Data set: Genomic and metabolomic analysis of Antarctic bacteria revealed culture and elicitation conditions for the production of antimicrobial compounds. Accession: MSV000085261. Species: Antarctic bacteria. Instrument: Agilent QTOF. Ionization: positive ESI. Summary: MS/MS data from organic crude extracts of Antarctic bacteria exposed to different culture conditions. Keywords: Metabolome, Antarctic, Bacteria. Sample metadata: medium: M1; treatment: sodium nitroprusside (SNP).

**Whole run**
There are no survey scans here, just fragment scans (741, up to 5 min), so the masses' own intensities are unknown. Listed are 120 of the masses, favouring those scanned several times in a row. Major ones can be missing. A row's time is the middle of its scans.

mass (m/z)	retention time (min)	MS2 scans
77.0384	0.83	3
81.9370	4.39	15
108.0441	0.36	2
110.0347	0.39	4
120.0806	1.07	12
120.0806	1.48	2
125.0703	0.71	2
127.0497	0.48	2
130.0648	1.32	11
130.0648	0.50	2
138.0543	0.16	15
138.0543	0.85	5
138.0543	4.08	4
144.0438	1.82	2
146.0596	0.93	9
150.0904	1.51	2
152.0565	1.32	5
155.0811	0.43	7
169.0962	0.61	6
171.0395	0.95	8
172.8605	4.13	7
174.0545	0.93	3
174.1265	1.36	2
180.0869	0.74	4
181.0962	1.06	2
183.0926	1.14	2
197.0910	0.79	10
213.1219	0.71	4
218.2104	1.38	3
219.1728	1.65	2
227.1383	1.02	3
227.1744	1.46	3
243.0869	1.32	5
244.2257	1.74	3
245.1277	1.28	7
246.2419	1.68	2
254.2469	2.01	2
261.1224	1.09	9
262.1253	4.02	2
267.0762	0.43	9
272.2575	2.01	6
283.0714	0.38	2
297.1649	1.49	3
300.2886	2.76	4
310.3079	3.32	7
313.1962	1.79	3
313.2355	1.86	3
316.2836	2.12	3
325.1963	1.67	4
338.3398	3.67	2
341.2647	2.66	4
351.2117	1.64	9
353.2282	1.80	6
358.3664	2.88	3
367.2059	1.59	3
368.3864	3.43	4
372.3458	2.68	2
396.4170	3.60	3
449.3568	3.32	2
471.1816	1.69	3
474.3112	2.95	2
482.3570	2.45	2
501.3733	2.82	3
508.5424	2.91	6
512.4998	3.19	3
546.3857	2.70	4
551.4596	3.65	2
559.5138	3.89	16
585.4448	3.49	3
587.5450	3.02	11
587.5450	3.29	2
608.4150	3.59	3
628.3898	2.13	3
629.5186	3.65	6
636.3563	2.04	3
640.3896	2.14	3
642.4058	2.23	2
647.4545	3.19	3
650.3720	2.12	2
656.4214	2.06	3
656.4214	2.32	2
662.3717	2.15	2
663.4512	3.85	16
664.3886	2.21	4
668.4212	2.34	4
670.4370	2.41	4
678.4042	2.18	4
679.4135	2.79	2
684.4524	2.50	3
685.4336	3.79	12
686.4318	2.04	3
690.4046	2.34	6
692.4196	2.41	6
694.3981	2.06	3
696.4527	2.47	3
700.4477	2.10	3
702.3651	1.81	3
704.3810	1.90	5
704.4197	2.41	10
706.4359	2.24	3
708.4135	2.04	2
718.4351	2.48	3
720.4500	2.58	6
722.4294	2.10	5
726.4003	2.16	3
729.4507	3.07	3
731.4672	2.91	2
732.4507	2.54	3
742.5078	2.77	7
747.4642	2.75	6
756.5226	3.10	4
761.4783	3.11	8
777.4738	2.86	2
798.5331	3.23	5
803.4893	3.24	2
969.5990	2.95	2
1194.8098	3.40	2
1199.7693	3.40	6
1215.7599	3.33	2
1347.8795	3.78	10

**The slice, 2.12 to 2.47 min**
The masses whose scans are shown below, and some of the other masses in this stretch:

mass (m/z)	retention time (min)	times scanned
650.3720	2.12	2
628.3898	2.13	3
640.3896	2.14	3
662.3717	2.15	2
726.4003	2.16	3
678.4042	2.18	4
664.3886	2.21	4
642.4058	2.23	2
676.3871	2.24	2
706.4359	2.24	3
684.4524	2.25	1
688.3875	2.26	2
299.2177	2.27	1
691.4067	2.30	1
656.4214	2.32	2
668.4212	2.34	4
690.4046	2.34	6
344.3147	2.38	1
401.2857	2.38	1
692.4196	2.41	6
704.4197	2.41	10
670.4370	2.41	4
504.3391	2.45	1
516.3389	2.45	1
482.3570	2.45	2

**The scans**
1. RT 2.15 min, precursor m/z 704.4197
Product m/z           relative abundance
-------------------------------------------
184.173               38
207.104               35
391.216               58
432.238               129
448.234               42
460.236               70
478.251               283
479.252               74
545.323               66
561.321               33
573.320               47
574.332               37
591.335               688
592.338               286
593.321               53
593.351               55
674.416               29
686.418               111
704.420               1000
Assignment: Formula candidates: C35H62NO13+, score 0.24.

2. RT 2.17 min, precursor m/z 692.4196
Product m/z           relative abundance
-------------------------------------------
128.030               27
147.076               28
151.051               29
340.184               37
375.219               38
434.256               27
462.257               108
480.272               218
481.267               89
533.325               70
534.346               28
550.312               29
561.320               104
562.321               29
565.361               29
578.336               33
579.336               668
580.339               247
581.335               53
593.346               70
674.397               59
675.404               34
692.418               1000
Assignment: Likely formula C33H59N5O9 ([M+Na]+, ion C33H59N5NaO9+).
Candidates for C33H59N5O9 [M+Na]+, with the chance of each:
41% Stephensiolide I, CCCCCCCCCCCC(=O)NC1C(=O)NC(CO)C(=O)NC(CO)C(=O)NC(C(C)C)C(=O)NC(C(C)CC)C(=O)OC1C
59% other
Peaks:
m/z 692.418 C33H59N5NaO9+ precursor
m/z 481.267 C23H37N4O7+
m/z 480.272 C24H38N3O7+

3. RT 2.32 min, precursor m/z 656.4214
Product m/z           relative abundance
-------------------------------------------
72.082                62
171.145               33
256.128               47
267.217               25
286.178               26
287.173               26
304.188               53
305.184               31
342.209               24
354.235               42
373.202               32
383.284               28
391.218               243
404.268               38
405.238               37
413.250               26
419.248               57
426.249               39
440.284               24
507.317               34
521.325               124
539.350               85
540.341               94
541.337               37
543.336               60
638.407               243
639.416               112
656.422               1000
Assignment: Likely formula C32H57N5O9 ([M+H]+, ion C32H58N5O9+).
Candidates for C32H57N5O9 [M+H]+, with the chance of each:
43% Globomycin, CCCCCCC1OC(=O)CN=C(O)C(C(C)O)N=C(O)C(CO)N=C(O)C(C(C)CC)N=C(O)C(CC(C)C)N(C)C(=O)C1C
9% Stephensiolide G, CCCCCCCCCCCC(=O)NC1C(=O)NC(CO)C(=O)NC(CO)C(=O)NC(C(C)C)C(=O)NC(C(C)C)C(=O)OC1C
48% other
Peaks:
m/z 656.422 C32H58N5O9+ precursor
m/z 638.407 C32H56N5O8+ (loss of H2O)
m/z 521.325 C28H45N2O7+
m/z 426.249 C22H36NO7+
m/z 419.248 C18H35N4O7+
m/z 405.238 C22H33N2O5+
m/z 404.268 C21H34N5O3+
m/z 383.284 C16H39N4O6+
m/z 305.184 C17H25N2O3+
m/z 267.217 C14H27N4O+
m/z 256.128 C11H18N3O4+
m/z 72.082 C4H10N+

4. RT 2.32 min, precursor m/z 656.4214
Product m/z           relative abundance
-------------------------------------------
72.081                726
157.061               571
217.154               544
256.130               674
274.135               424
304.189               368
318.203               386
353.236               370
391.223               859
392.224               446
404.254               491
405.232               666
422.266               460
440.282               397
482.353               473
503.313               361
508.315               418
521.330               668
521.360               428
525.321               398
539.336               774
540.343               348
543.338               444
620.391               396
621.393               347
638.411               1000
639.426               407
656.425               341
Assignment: Tentative composition C32H58N5O9+.
Candidates for C32H57N5O9 [M+H]+, with the chance of each:
31% Globomycin, CCCCCCC1OC(=O)CN=C(O)C(C(C)O)N=C(O)C(CO)N=C(O)C(C(C)CC)N=C(O)C(CC(C)C)N(C)C(=O)C1C
7% Stephensiolide G, CCCCCCCCCCCC(=O)NC1C(=O)NC(CO)C(=O)NC(CO)C(=O)NC(C(C)C)C(=O)NC(C(C)C)C(=O)OC1C
62% other
Peaks:
m/z 656.425 C32H58N5O9+ precursor
m/z 638.411 C32H56N5O8+ (loss of H2O)
m/z 539.336 C28H47N2O8+
m/z 521.360 C29H49N2O6+
m/z 521.330 C27H45N4O6+
m/z 422.266 C22H36N3O5+
m/z 405.232 C17H33N4O7+
m/z 404.254 C22H34N3O4+
m/z 392.224 C18H34NO8+
m/z 391.223 C21H31N2O5+
m/z 353.236 C14H33N4O6+
m/z 304.189 C18H26NO3+
m/z 217.154 C10H21N2O3+
m/z 157.061 C6H9N2O3+
m/z 72.081 C4H10N+

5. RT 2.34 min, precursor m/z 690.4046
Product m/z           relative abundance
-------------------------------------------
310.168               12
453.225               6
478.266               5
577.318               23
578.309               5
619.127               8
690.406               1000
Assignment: Likely formula C33H57N5O9 ([M+Na]+, ion C33H57N5NaO9+). This scan alone may not settle the call.
Candidates for C33H57N5O9 [M+Na]+, with the chance of each:
24% Stephensiolide F, CCCCCCC=CCCCC(=O)NC1C(=O)NC(CO)C(=O)NC(CO)C(=O)NC(C(C)C)C(=O)NC(C(C)CC)C(=O)OC1C
76% other

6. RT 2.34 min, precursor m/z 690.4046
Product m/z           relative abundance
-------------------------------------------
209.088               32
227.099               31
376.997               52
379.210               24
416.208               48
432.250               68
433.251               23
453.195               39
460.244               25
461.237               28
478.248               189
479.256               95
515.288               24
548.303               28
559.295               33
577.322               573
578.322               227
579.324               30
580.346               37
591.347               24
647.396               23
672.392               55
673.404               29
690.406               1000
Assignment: Likely formula C33H57N5O9 ([M+Na]+, ion C33H57N5NaO9+). This scan alone may not settle the call.
Candidates for C33H57N5O9 [M+Na]+, with the chance of each:
24% Stephensiolide F, CCCCCCC=CCCCC(=O)NC1C(=O)NC(CO)C(=O)NC(CO)C(=O)NC(C(C)C)C(=O)NC(C(C)CC)C(=O)OC1C
76% other
Peaks:
m/z 690.406 C33H57N5NaO9+ precursor
m/z 672.392 C33H55N5NaO8+ (loss of H2O)
m/z 647.396 C32H56N4NaO8+ (loss of HNCO)

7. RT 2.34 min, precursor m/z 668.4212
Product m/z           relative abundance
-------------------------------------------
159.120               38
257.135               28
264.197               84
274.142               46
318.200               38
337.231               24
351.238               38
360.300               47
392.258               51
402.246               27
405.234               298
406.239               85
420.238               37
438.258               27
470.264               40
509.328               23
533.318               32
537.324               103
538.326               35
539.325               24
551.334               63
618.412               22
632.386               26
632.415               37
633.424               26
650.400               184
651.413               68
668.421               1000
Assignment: Comes out with scan 5, and together they fit one molecule, C33H57N5O9, as [M+Na]+ there and [M+H]+ here. That would make the ion C33H58N5O9+.
Candidates for C33H57N5O9 [M+H]+, with the chance of each:
15% Stephensiolide F, CCCCCCC=CCCCC(=O)NC1C(=O)NC(CO)C(=O)NC(CO)C(=O)NC(C(C)C)C(=O)NC(C(C)CC)C(=O)OC1C
85% other
Peaks:
m/z 668.421 C33H58N5O9+ precursor
m/z 551.334 C29H47N2O8+
m/z 537.324 C27H45N4O7+
m/z 470.264 C21H36N5O7+
m/z 420.238 C23H34NO6+
m/z 360.300 C22H38N3O+
m/z 337.231 C15H33N2O6+
m/z 318.200 C14H28N3O5+
m/z 274.142 C16H20NO3+
m/z 264.197 C16H26NO2+

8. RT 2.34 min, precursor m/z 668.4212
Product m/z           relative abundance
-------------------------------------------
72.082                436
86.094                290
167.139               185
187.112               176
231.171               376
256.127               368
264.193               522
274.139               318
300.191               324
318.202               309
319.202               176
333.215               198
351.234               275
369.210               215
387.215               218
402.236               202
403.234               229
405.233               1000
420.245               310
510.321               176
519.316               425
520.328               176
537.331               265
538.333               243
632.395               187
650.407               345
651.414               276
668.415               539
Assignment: Appears at about the same time as scan 5, and the two masses fit one molecule, C33H57N5O9, as [M+Na]+ there and [M+H]+ here. So this ion is probably C33H58N5O9+.
Candidates for C33H57N5O9 [M+H]+, with the chance of each:
21% Stephensiolide F, CCCCCCC=CCCCC(=O)NC1C(=O)NC(CO)C(=O)NC(CO)C(=O)NC(C(C)C)C(=O)NC(C(C)CC)C(=O)OC1C
79% other
Peaks:
m/z 668.415 C33H58N5O9+ precursor
m/z 650.407 C33H56N5O8+ (loss of H2O)
m/z 632.395 C33H54N5O7+ (loss of 2 H2O)
m/z 510.321 C31H44NO5+
m/z 405.233 C17H33N4O7+
m/z 318.202 C14H28N3O5+
m/z 300.191 C14H26N3O4+
m/z 274.139 C11H20N3O5+
m/z 187.112 C13H15O+
m/z 72.082 C4H10N+

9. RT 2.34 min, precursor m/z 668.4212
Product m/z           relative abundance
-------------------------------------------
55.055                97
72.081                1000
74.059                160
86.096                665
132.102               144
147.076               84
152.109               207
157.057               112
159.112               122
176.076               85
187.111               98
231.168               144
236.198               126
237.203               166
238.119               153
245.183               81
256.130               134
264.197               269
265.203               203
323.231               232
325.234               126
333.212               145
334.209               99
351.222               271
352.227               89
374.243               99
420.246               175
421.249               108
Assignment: Appears at about the same time as scan 5, and together they fit one molecule, C33H57N5O9, as [M+Na]+ there and [M+H]+ here. The ion is then C33H58N5O9+.
Candidates for C33H57N5O9 [M+H]+, with the chance of each:
15% Stephensiolide F, CCCCCCC=CCCCC(=O)NC1C(=O)NC(CO)C(=O)NC(CO)C(=O)NC(C(C)C)C(=O)NC(C(C)CC)C(=O)OC1C
85% other
Peaks:
m/z 421.249 C19H37N2O8+
m/z 374.243 C21H32N3O3+
m/z 351.222 C14H31N4O6+
m/z 333.212 C14H29N4O5+
m/z 323.231 C18H31N2O3+
m/z 265.203 C14H25N4O+
m/z 264.197 C16H26NO2+
m/z 238.119 C11H16N3O3+
m/z 187.111 C13H15O+
m/z 159.112 C7H15N2O2+
m/z 147.076 C5H11N2O3+
m/z 132.102 C6H14NO2+
m/z 86.096 C5H12N+
m/z 74.059 C3H8NO+
m/z 72.081 C4H10N+
m/z 55.055 C4H7+

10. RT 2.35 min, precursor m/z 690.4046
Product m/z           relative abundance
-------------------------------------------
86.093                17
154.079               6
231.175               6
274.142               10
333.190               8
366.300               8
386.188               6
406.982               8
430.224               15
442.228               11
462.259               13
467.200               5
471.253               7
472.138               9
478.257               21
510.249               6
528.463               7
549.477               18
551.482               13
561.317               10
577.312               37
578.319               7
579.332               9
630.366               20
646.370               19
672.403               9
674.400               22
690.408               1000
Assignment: Likely formula C33H57N5O9 ([M+Na]+, ion C33H57N5NaO9+). Class: Peptidomimetics. This scan alone may not settle the call.
Candidates for C33H57N5O9 [M+Na]+, with the chance of each:
24% Stephensiolide F, CCCCCCC=CCCCC(=O)NC1C(=O)NC(CO)C(=O)NC(CO)C(=O)NC(C(C)C)C(=O)NC(C(C)CC)C(=O)OC1C
76% other
Peaks:
m/z 690.408 C33H57N5NaO9+ precursor
m/z 630.366 C32H53N3NaO8+ (loss of CH4N2O)
m/z 231.175 C16H23O+

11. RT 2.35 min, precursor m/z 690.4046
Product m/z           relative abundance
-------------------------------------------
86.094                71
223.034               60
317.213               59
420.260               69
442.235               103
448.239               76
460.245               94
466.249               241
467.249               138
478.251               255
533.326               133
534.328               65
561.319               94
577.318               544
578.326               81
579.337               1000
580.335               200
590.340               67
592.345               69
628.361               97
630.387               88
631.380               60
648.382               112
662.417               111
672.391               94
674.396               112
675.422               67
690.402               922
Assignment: Likely formula C33H57N5O9 ([M+Na]+, ion C33H57N5NaO9+). This scan alone may not settle the call.
Candidates for C33H57N5O9 [M+Na]+, with the chance of each:
24% Stephensiolide F, CCCCCCC=CCCCC(=O)NC1C(=O)NC(CO)C(=O)NC(CO)C(=O)NC(C(C)C)C(=O)NC(C(C)CC)C(=O)OC1C
76% other
Peaks:
m/z 690.402 C33H57N5NaO9+ precursor
m/z 672.391 C33H55N5NaO8+ (loss of H2O)
m/z 648.382 C32H55N3NaO9+ (loss of CH2N2)
m/z 628.361 C31H51N5NaO7+ (loss of C2H6O2)

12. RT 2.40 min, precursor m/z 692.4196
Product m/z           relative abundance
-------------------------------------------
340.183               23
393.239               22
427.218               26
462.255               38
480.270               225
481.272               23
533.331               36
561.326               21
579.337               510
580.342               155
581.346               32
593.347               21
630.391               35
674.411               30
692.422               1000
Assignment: Likely formula C33H59N5O9 ([M+Na]+, ion C33H59N5NaO9+). Class: Peptidomimetics.
Candidates for C33H59N5O9 [M+Na]+, with the chance of each:
41% Stephensiolide I, CCCCCCCCCCCC(=O)NC1C(=O)NC(CO)C(=O)NC(CO)C(=O)NC(C(C)C)C(=O)NC(C(C)CC)C(=O)OC1C
59% other
Peaks:
m/z 692.422 C33H59N5NaO9+ precursor
m/z 674.411 C33H57N5NaO8+ (loss of H2O)

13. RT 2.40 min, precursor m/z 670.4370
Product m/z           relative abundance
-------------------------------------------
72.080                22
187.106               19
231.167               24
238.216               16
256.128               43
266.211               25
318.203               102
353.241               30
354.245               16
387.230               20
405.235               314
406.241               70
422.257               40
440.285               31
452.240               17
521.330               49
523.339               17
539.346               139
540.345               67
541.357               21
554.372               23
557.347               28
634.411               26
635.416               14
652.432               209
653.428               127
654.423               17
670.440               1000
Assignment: This mass peaks at the same time as that of scan 2, and the two masses fit one molecule, C33H59N5O9, as [M+Na]+ there and [M+H]+ here. The ion is then C33H60N5O9+.
Candidates for C33H59N5O9 [M+H]+, with the chance of each:
31% Stephensiolide I, CCCCCCCCCCCC(=O)NC1C(=O)NC(CO)C(=O)NC(CO)C(=O)NC(C(C)C)C(=O)NC(C(C)CC)C(=O)OC1C
69% other
Peaks:
m/z 670.440 C33H60N5O9+ precursor
m/z 652.432 C33H58N5O8+ (loss of H2O)
m/z 634.411 C33H56N5O7+ (loss of 2 H2O)
m/z 540.345 C31H46N3O5+
m/z 523.339 C28H47N2O7+
m/z 452.240 C22H34N3O7+
m/z 422.257 C17H36N5O7+
m/z 387.230 C15H35N2O9+
m/z 266.211 C16H28NO2+
m/z 256.128 C11H18N3O4+
m/z 238.216 C15H28NO+
m/z 72.080 C4H10N+

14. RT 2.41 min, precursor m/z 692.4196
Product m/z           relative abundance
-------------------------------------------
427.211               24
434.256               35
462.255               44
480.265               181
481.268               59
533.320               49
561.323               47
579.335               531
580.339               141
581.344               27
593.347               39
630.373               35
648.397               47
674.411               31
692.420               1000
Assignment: Likely formula C33H59N5O9 ([M+Na]+, ion C33H59N5NaO9+). Class: Peptidomimetics.
Candidates for C33H59N5O9 [M+Na]+, with the chance of each:
41% Stephensiolide I, CCCCCCCCCCCC(=O)NC1C(=O)NC(CO)C(=O)NC(CO)C(=O)NC(C(C)C)C(=O)NC(C(C)CC)C(=O)OC1C
59% other
Peaks:
m/z 692.420 C33H59N5NaO9+ precursor
m/z 674.411 C33H57N5NaO8+ (loss of H2O)
m/z 630.373 C32H53N3NaO8+ (loss of CH6N2O)

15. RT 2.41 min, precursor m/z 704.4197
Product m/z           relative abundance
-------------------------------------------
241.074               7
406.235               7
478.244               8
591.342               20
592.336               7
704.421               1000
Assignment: Tentative composition C34H59N5NaO9+. Another ion of the same compound would help confirm this.

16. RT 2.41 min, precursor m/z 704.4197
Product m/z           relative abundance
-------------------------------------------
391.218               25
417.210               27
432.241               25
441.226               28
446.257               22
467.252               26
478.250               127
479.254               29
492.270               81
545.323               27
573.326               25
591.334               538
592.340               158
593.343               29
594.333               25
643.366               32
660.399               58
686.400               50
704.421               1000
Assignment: Tentative composition C34H59N5NaO9+. Another ion of the same compound would help confirm this.
Peaks:
m/z 704.421 C34H59N5NaO9+ precursor
m/z 643.366 C32H52N4NaO8+ (loss of C2H7NO)

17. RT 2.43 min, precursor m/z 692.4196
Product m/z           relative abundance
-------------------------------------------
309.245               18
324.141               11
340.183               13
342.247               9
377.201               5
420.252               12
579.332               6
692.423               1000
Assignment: Likely formula C33H59N5O9 ([M+Na]+, ion C33H59N5NaO9+). This scan alone may not settle the call.
Candidates for C33H59N5O9 [M+Na]+, with the chance of each:
37% Stephensiolide I, CCCCCCCCCCCC(=O)NC1C(=O)NC(CO)C(=O)NC(CO)C(=O)NC(C(C)C)C(=O)NC(C(C)CC)C(=O)OC1C
63% other

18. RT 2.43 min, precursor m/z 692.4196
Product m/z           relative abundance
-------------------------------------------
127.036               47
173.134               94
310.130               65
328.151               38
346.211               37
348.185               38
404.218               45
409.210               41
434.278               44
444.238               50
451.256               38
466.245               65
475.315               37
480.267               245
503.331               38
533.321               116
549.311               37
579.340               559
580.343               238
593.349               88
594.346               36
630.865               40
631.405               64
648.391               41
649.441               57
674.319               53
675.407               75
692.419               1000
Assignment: Likely formula C33H59N5O9 ([M+Na]+, ion C33H59N5NaO9+). This scan alone may not settle the call.
Candidates for C33H59N5O9 [M+Na]+, with the chance of each:
37% Stephensiolide I, CCCCCCCCCCCC(=O)NC1C(=O)NC(CO)C(=O)NC(CO)C(=O)NC(C(C)C)C(=O)NC(C(C)CC)C(=O)OC1C
63% other
Peaks:
m/z 692.419 C33H59N5NaO9+ precursor
m/z 631.405 C32H56N4NaO7+ (loss of CH3NO2)
m/z 409.210 C19H29N4O6+

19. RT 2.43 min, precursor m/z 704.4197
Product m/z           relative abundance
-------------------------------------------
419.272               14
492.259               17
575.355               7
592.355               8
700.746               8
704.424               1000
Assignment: Tentative composition C34H59N5NaO9+. Another ion of the same compound would help confirm this.

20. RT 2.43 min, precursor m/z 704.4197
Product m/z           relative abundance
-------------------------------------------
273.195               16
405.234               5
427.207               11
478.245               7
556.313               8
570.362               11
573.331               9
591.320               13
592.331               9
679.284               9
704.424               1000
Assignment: Tentative composition C34H59N5NaO9+. Another ion of the same compound would help confirm this.

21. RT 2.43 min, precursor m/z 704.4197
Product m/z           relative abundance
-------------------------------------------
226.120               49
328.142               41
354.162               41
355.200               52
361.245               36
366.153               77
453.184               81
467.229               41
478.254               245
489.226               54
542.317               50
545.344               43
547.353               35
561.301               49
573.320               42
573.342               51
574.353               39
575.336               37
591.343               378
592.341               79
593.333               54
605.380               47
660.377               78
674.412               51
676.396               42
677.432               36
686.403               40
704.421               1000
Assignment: Tentative composition C34H59N5NaO9+. Another ion of the same compound would help confirm this.
Peaks:
m/z 704.421 C34H59N5NaO9+ precursor
m/z 686.403 C34H57N5NaO8+ (loss of H2O)
m/z 674.412 C33H57N5NaO8+ (loss of CH2O)
m/z 660.377 C33H55N3NaO9+ (loss of CH4N2)
m/z 489.226 C22H34N4NaO7+
m/z 467.229 C24H35O9+

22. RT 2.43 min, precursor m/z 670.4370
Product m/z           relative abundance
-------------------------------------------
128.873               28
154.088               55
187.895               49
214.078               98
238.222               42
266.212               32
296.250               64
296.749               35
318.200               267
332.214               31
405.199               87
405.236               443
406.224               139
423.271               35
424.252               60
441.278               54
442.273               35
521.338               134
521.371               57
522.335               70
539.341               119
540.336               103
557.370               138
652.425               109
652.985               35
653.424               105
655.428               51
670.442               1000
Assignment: This mass peaks at the same time as that of scan 2, and the two masses fit one molecule, C33H59N5O9, as [M+Na]+ there and [M+H]+ here. That would make the ion C33H60N5O9+.
Candidates for C33H59N5O9 [M+H]+, with the chance of each:
25% Stephensiolide I, CCCCCCCCCCCC(=O)NC1C(=O)NC(CO)C(=O)NC(CO)C(=O)NC(C(C)C)C(=O)NC(C(C)CC)C(=O)OC1C
3% CCCCCCCCC1OC(=O)CN=C(O)C(C(C)O)N=C(O)C(CO)N=C(O)C(C(C)C)N=C(O)C(CC(C)C)N(C)C(=O)C1C
72% other
Peaks:
m/z 670.442 C33H60N5O9+ precursor
m/z 652.425 C33H58N5O8+ (loss of H2O)
m/z 442.273 C18H40N3O9+
m/z 441.278 C19H41N2O9+
m/z 405.199 C16H29N4O8+
m/z 318.200 C14H28N3O5+
m/z 266.212 C16H28NO2+

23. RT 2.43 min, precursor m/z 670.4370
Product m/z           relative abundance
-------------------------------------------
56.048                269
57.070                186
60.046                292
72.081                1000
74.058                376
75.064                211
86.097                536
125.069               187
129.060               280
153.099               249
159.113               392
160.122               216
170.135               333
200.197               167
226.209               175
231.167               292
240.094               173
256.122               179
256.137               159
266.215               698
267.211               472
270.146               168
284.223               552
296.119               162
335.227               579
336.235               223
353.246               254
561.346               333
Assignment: This mass peaks at the same time as that of scan 2, and the two masses fit one molecule, C33H59N5O9, as [M+Na]+ there and [M+H]+ here. The ion is then C33H60N5O9+.
Candidates for C33H59N5O9 [M+H]+, with the chance of each:
19% Stephensiolide I, CCCCCCCCCCCC(=O)NC1C(=O)NC(CO)C(=O)NC(CO)C(=O)NC(C(C)C)C(=O)NC(C(C)CC)C(=O)OC1C
81% other
Peaks:
m/z 353.246 C24H33O2+
m/z 336.235 C16H34NO6+
m/z 335.227 C14H31N4O5+
m/z 284.223 C16H30NO3+
m/z 267.211 C20H27+
m/z 256.122 C6H18N5O6+
m/z 240.094 C5H14N5O6+
m/z 159.113 C7H15N2O2+
m/z 86.097 C5H12N+
m/z 72.081 C4H10N+
m/z 60.046 C2H6NO+
m/z 57.070 C4H9+
m/z 56.048 C3H6N+

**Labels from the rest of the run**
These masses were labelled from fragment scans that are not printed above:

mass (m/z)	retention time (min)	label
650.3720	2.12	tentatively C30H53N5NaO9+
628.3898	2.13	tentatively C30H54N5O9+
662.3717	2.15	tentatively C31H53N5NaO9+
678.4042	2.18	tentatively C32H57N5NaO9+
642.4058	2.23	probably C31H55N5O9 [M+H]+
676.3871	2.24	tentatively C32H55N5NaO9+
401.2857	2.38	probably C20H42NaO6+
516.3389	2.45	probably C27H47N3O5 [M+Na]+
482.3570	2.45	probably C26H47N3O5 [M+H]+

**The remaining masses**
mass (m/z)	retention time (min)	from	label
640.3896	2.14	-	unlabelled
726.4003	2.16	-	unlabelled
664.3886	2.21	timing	probably [M+Na]+ of the molecule that gives 642.4058 (C31H55N5O9)
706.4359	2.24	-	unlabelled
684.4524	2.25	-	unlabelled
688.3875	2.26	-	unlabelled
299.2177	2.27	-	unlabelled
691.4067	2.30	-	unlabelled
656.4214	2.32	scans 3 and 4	probably C32H57N5O9 [M+H]+
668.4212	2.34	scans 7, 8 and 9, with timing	probably [M+H]+ of the molecule that gives 690.4046 (C33H57N5O9)
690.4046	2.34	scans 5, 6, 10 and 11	probably C33H57N5O9 [M+Na]+
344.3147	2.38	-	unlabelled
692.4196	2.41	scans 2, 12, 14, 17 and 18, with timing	probably [M+Na]+ of the molecule that gives 670.4370 (C33H59N5O9)
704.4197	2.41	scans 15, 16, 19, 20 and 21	tentatively C34H59N5NaO9+
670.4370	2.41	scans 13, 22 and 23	probably C33H59N5O9 [M+H]+
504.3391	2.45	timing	probably [M+Na]+ of the molecule that gives 482.3570 (C26H47N3O5)

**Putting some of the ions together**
- At 2.23 min, 2 masses probably come from one molecule, C31H55N5O9: 642.4058 [M+H]+ and 664.3886 [M+Na]+.
- At 2.34 min, 2 masses probably come from one molecule, C33H57N5O9: 690.4046 [M+Na]+ and 668.4212 [M+H]+.
- At 2.41 min, 2 masses probably come from one molecule, C33H59N5O9: 670.4370 [M+H]+ and 692.4196 [M+Na]+.
- At 2.45 min, 2 masses probably come from one molecule, C26H47N3O5: 482.3570 [M+H]+ and 504.3391 [M+Na]+.